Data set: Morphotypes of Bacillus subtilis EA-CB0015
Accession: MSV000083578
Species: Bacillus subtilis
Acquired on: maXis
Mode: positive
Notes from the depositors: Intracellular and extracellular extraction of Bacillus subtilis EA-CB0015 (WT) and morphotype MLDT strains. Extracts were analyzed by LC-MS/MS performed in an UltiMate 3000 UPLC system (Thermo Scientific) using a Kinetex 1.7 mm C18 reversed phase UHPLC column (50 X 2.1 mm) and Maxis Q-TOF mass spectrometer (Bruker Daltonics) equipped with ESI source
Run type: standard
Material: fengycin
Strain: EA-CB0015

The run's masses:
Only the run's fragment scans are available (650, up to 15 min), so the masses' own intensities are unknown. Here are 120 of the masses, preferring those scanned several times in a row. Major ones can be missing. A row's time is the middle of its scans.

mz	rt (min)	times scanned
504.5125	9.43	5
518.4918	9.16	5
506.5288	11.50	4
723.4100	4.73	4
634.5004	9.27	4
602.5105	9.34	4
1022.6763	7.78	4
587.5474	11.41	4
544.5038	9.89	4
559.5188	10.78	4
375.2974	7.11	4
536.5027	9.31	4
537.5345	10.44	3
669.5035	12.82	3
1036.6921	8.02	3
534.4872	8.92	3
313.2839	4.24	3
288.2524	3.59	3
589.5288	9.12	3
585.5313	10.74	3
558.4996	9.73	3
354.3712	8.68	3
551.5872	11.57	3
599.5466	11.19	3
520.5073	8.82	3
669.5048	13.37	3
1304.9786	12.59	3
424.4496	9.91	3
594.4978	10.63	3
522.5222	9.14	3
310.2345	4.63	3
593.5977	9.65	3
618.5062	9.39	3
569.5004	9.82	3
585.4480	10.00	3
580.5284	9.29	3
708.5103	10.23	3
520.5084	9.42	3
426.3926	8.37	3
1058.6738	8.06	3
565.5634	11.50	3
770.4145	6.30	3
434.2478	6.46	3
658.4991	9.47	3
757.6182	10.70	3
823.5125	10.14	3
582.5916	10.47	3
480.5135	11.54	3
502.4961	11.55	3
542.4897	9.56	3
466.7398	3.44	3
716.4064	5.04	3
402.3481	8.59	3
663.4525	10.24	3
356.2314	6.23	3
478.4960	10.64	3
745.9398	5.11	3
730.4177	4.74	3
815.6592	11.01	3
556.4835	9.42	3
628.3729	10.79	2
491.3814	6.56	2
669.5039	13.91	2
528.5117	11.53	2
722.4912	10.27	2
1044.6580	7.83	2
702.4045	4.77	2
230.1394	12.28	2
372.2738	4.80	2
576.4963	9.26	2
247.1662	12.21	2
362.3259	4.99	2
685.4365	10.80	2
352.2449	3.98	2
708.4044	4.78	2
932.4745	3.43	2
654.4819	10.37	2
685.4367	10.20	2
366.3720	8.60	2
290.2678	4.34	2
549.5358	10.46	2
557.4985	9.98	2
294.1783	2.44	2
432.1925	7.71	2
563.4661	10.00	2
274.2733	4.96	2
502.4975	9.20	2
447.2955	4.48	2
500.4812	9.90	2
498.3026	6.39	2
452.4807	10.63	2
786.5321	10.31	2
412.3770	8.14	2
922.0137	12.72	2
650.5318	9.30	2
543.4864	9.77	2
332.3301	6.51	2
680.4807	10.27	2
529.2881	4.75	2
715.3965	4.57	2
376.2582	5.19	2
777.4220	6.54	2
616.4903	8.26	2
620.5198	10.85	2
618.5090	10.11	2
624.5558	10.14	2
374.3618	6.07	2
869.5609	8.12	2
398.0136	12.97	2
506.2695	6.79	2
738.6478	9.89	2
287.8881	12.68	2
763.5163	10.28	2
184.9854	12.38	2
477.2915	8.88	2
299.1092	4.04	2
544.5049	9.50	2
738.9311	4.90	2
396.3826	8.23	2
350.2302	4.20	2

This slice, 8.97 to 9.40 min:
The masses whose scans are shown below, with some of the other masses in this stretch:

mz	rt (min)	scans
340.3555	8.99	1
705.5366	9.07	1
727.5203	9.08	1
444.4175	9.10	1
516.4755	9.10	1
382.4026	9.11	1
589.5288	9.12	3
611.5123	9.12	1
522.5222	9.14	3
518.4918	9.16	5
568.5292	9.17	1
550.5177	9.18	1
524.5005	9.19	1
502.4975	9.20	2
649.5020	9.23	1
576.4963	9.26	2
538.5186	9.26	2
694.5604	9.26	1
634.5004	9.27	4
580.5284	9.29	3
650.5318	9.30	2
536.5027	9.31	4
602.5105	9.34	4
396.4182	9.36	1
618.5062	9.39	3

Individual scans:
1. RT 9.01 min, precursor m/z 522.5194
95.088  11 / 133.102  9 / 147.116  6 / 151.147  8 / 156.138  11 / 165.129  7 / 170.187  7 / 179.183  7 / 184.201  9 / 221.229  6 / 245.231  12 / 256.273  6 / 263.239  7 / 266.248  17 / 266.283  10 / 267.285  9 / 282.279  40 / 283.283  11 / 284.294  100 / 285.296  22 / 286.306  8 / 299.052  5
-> Fragments with one fitting formula: 133.102 C10H13+. Formula candidates: C34H68NO2+, score 0.33.

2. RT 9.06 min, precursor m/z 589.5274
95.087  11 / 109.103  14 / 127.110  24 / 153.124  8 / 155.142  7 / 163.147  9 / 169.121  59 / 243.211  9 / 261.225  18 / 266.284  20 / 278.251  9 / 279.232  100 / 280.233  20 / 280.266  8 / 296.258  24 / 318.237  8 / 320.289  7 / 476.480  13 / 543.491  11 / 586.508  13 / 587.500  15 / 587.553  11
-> Losses from the precursor: C2H6O to 543.491.

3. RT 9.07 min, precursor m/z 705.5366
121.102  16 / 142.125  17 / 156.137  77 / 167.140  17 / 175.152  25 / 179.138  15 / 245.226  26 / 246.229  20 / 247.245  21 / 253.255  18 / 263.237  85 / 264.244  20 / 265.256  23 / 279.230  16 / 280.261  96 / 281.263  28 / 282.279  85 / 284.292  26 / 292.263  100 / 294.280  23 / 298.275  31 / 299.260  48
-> Fragments with one fitting formula: 121.102 C9H13+.

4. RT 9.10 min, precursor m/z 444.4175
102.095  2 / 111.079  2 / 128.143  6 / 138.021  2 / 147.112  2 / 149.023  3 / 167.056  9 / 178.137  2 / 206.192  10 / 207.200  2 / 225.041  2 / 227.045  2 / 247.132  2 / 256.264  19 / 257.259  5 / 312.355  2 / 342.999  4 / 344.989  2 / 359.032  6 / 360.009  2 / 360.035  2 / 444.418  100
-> Fragments with one fitting formula: 147.112 C6H15N2O2+, 128.143 C8H18N+.

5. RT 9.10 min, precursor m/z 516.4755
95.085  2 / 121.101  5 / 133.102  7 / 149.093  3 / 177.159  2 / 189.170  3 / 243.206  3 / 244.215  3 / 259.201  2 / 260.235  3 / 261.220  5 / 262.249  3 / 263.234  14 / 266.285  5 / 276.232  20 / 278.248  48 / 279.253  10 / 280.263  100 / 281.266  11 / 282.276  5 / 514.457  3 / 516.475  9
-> A weak lead: Cer 34:3;O2, C34H63NO3, [M+H-H2O]+. (p = 0.59).
Fragment ions: 121.101 C9H13+; 133.102 C10H13+; 261.220 C18H29O+; 266.285 C18H36N+; 276.232 C18H30NO+; 278.248 C18H32NO+; 280.263 C18H34NO+; 516.475 C34H62NO2+ precursor

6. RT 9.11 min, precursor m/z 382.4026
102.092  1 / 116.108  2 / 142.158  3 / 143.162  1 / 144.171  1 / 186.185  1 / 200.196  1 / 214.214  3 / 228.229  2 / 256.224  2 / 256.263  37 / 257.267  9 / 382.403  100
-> Likely formula C25H51NO ([M+H]+, ion C25H52NO+). (p = 0.95).
Fragment ions: 116.108 C6H14NO+; 142.158 C9H20N+; 256.263 C16H34NO+; 382.403 C25H52NO+ precursor
Ranked candidates for C25H51NO [M+H]+: N-nonylhexadecanamide, CCCCCCCCCCCCCCCC(=O)NCCCCCCCCC (24%); N-(7-methyloctyl)hexadecanamide, CCCCCCCCCCCCCCCC(=O)NCCCCCCC(C)C (15%); not listed (61%)

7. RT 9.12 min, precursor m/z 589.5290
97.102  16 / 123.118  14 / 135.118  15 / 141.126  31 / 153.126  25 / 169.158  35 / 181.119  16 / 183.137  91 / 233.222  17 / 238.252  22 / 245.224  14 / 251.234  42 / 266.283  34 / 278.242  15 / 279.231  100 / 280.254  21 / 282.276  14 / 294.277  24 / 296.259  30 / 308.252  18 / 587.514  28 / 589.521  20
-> Fragments with one fitting formula: 135.118 C10H15+, 123.118 C9H15+, 97.102 C7H13+.

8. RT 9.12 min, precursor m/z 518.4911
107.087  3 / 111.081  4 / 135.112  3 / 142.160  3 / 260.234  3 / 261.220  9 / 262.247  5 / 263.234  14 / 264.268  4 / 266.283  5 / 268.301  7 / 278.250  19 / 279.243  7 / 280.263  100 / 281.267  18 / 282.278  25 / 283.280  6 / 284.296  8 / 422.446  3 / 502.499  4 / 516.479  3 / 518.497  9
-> Best ion formula, uncertain: C34H64NO2+. A better scan would help confirm this. (p = 0.79).
Fragment ions: 261.220 C18H29O+; 266.283 C18H36N+; 268.301 C18H38N+; 278.250 C18H32NO+; 280.263 C18H34NO+; 282.278 C18H36NO+; 284.296 C18H38NO+; 518.497 C34H64NO2+ precursor

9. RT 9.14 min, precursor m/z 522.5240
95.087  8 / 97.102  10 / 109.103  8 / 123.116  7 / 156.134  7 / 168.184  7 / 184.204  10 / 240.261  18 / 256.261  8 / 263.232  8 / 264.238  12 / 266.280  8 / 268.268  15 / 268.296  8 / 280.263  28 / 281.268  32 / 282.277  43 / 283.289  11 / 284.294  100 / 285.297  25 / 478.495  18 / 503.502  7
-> Best ion formula, uncertain: C34H68NO2+. (p = 0.56).
Fragment ions: 95.087 C7H11+; 97.102 C7H13+; 123.116 C9H15+; 280.263 C18H34NO+; 282.277 C18H36NO+; 284.294 C18H38NO+

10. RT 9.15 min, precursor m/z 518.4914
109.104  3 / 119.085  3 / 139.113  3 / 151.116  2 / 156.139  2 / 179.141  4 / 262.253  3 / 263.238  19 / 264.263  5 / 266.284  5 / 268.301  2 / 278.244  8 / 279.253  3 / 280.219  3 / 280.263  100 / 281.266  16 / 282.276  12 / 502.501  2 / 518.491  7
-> Best ion formula, uncertain: C34H64NO2+. (p = 0.65).
Fragment ions: 263.238 C18H31O+; 266.284 C18H36N+; 280.263 C18H34NO+; 518.491 C34H64NO2+ precursor

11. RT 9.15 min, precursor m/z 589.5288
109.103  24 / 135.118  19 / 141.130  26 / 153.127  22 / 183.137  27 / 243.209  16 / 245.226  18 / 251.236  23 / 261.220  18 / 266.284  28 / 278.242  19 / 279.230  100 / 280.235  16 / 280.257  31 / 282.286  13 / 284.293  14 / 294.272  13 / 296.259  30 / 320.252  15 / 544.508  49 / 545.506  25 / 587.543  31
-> Losses from the precursor: CH3NO to 544.508. Fragments with one fitting formula: 135.118 C10H15+.

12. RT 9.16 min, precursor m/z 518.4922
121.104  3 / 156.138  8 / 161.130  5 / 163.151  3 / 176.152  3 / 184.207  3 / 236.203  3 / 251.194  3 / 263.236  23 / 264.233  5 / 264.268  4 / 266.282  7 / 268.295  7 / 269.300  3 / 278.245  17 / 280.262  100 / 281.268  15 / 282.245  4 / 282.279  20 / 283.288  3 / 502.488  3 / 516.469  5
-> Best ion formula, uncertain: C34H64NO2+. (p = 0.80).
Fragment ions: 156.138 C9H18NO+; 263.236 C18H31O+; 264.233 C17H30NO+; 264.268 C18H34N+; 280.262 C18H34NO+; 282.245 C17H32NO2+; 282.279 C18H36NO+

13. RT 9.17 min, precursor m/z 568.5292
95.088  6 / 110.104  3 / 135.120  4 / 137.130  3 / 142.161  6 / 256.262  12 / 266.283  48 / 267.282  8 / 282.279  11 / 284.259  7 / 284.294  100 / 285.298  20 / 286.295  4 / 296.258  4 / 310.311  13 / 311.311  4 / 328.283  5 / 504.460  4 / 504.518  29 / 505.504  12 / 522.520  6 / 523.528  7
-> Likely formula C35H69NO4 ([M+H]+, ion C35H70NO4+). (p = 0.90).
Fragment ions: 142.161 C9H20N+; 266.283 C18H36N+; 282.279 C18H36NO+; 284.259 C17H34NO2+; 284.294 C18H38NO+; 296.258 C18H34NO2+; 310.311 C20H40NO+; 328.283 C19H38NO3+; 504.518 C34H66NO+ (loss of CH2O2 + H2O); 505.504 C34H65O2+ (loss of CH5NO2)

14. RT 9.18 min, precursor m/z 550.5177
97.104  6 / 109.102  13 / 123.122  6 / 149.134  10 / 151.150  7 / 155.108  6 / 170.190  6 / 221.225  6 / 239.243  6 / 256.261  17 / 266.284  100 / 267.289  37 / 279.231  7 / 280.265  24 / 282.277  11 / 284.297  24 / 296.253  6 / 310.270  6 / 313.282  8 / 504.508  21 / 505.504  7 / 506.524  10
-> Elutes with scan 13, and together they fit one molecule, C35H69NO4, as [M+H]+ there and [M+H-H2O]+ here. Without that clue: A weak lead: Cer 35:2;O2, C35H67NO3, [M+H]+. (p = 0.57).
Fragment ions: 109.102 C8H13+; 149.134 C11H17+; 155.108 C9H15O2+; 170.190 C11H24N+; 221.225 C16H29+; 266.284 C18H36N+; 279.231 C18H31O2+; 280.265 C18H34NO+; 284.297 C18H38NO+; 505.504 C34H65O2+ (loss of CH3NO)

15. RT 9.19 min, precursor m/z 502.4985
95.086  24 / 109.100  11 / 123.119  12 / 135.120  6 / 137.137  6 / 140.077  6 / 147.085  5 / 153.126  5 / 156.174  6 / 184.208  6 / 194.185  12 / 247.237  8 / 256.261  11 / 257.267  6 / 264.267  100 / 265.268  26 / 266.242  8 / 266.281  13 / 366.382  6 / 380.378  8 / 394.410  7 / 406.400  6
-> Fragments with one fitting formula: 156.174 C10H22N+, 95.086 C7H11+. Formula candidates: C34H64NO+, score 0.20.

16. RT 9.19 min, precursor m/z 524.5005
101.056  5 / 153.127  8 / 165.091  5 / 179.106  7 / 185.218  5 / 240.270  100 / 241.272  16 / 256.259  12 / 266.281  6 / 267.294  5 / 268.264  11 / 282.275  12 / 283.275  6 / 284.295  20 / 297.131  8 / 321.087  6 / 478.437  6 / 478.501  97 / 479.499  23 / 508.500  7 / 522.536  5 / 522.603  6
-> Formula candidates: C33H66NO3+, score 0.55. If right, neutral C33H65NO3, [M+H]+. Under C33H66NO3+: assigned product ions: 478.501 C32H64NO+, 284.295 C18H38NO+, 268.264 C17H34NO+, 240.270 C16H34N+, 179.106 C11H15O2+, 165.091 C10H13O2+, 153.127 C10H17O+.

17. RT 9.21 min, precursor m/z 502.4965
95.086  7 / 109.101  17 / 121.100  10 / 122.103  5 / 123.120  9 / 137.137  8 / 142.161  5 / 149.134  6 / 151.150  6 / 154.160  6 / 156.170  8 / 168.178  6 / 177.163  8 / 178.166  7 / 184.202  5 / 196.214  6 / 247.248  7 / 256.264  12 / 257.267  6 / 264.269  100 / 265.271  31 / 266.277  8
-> Fragments with one fitting formula: 154.160 C10H20N+, 149.134 C11H17+, 142.161 C9H20N+, 95.086 C7H11+.

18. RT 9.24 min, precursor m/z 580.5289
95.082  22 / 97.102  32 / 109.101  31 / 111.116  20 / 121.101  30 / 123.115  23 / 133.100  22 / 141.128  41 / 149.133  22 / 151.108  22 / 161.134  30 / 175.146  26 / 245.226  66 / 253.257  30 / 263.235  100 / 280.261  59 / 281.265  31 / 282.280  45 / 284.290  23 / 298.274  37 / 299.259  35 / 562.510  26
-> Best ion formula, uncertain: C36H70NO4+.

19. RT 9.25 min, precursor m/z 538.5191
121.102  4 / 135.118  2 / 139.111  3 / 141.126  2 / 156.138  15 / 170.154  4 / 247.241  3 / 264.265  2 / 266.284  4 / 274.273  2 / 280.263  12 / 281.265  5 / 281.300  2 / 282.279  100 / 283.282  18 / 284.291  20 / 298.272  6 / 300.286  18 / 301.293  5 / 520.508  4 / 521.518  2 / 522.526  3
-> A weak lead: Cer 34:1;O2, C34H67NO3, [M+H]+. (p = 0.52).
Fragment ions: 156.138 C9H18NO+; 170.154 C10H20NO+; 280.263 C18H34NO+; 282.279 C18H36NO+; 298.272 C18H36NO2+; 520.508 C34H66NO2+ (loss of H2O)

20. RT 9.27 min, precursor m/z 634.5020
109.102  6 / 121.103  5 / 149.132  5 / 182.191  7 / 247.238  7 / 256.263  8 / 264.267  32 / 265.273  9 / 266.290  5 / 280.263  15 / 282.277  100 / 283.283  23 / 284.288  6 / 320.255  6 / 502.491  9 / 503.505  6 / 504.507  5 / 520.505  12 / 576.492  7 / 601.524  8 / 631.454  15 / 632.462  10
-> Fragments with one fitting formula: 121.103 C9H13+, 109.102 C8H13+.

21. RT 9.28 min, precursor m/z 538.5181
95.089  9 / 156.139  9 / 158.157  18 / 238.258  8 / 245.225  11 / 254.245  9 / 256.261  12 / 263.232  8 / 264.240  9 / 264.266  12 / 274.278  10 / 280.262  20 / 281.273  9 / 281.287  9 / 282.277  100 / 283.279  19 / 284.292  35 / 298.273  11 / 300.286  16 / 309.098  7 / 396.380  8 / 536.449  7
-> A weak lead: Cer 34:1;O2, C34H67NO3, [M+H]+. (p = 0.52).
Fragment ions: 156.139 C9H18NO+; 245.225 C18H29+; 280.262 C18H34NO+; 282.277 C18H36NO+; 298.273 C18H36NO2+

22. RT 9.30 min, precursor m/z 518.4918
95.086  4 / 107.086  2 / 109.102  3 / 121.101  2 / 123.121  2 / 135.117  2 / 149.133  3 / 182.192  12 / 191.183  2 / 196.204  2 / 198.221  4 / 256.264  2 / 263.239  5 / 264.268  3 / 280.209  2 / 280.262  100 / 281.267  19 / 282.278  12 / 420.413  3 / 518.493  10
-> Best ion formula, uncertain: C34H64NO2+. (p = 0.65).
Fragment ions: 182.192 C12H24N+; 198.221 C13H28N+; 263.239 C18H31O+; 280.262 C18H34NO+; 282.278 C18H36NO+; 518.493 C34H64NO2+ precursor

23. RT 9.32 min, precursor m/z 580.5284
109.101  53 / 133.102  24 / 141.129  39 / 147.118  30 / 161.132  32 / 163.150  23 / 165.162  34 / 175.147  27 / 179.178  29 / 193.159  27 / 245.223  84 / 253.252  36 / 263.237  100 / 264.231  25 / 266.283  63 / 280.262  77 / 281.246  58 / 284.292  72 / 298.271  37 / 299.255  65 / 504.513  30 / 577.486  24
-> Fragments with one fitting formula: 163.150 C12H19+, 147.118 C11H15+, 133.102 C10H13+, 109.101 C8H13+.

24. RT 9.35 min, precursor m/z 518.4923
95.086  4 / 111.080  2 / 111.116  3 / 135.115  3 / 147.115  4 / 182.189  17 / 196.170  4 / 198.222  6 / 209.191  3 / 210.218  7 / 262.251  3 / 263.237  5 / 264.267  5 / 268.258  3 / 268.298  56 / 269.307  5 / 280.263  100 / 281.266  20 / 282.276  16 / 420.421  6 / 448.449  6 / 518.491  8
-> Best ion formula, uncertain: C34H64NO2+. (p = 0.65).
Fragment ions: 198.222 C13H28N+; 263.237 C18H31O+; 264.267 C18H34N+; 268.298 C18H38N+; 280.263 C18H34NO+; 420.421 C28H54NO+ (loss of C6H10O); 448.449 C30H58NO+ (loss of C4H6O); 518.491 C34H64NO2+ precursor

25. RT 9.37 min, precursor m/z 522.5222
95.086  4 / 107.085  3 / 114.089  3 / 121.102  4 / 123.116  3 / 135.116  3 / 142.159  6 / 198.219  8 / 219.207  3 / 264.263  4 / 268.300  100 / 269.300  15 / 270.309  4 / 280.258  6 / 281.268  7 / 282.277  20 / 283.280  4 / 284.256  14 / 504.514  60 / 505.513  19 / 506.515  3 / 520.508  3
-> Best ion formula, uncertain: C34H68NO2+. (p = 0.81).
Fragment ions: 95.086 C7H11+; 142.159 C9H20N+; 268.300 C18H38N+; 504.514 C34H66NO+ (loss of H2O)

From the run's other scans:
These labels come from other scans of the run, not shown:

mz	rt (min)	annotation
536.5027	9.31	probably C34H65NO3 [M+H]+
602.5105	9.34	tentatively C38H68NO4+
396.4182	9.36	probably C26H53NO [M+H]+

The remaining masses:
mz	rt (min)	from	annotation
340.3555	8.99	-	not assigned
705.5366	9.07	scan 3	not assigned
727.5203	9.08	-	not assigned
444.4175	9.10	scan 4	not assigned
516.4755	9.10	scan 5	tentatively Cer 34:3;O2, C34H63NO3 [M+H-H2O]+
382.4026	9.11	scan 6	probably C25H51NO [M+H]+
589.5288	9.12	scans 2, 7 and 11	not assigned
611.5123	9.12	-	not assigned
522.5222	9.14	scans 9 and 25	tentatively C34H68NO2+
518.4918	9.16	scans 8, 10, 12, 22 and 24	tentatively C34H64NO2+
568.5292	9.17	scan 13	probably C35H69NO4 [M+H]+
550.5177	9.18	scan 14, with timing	tentatively Cer 35:2;O2, C35H67NO3 [M+H]+, though it may just be [M+H-H2O]+ of the molecule that gives 568.5292 (C35H69NO4)
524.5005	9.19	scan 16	not assigned
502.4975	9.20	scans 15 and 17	not assigned
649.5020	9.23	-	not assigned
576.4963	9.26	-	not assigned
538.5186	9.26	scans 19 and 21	tentatively Cer 34:1;O2, C34H67NO3 [M+H]+
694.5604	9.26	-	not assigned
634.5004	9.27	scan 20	not assigned
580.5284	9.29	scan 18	tentatively C36H70NO4+
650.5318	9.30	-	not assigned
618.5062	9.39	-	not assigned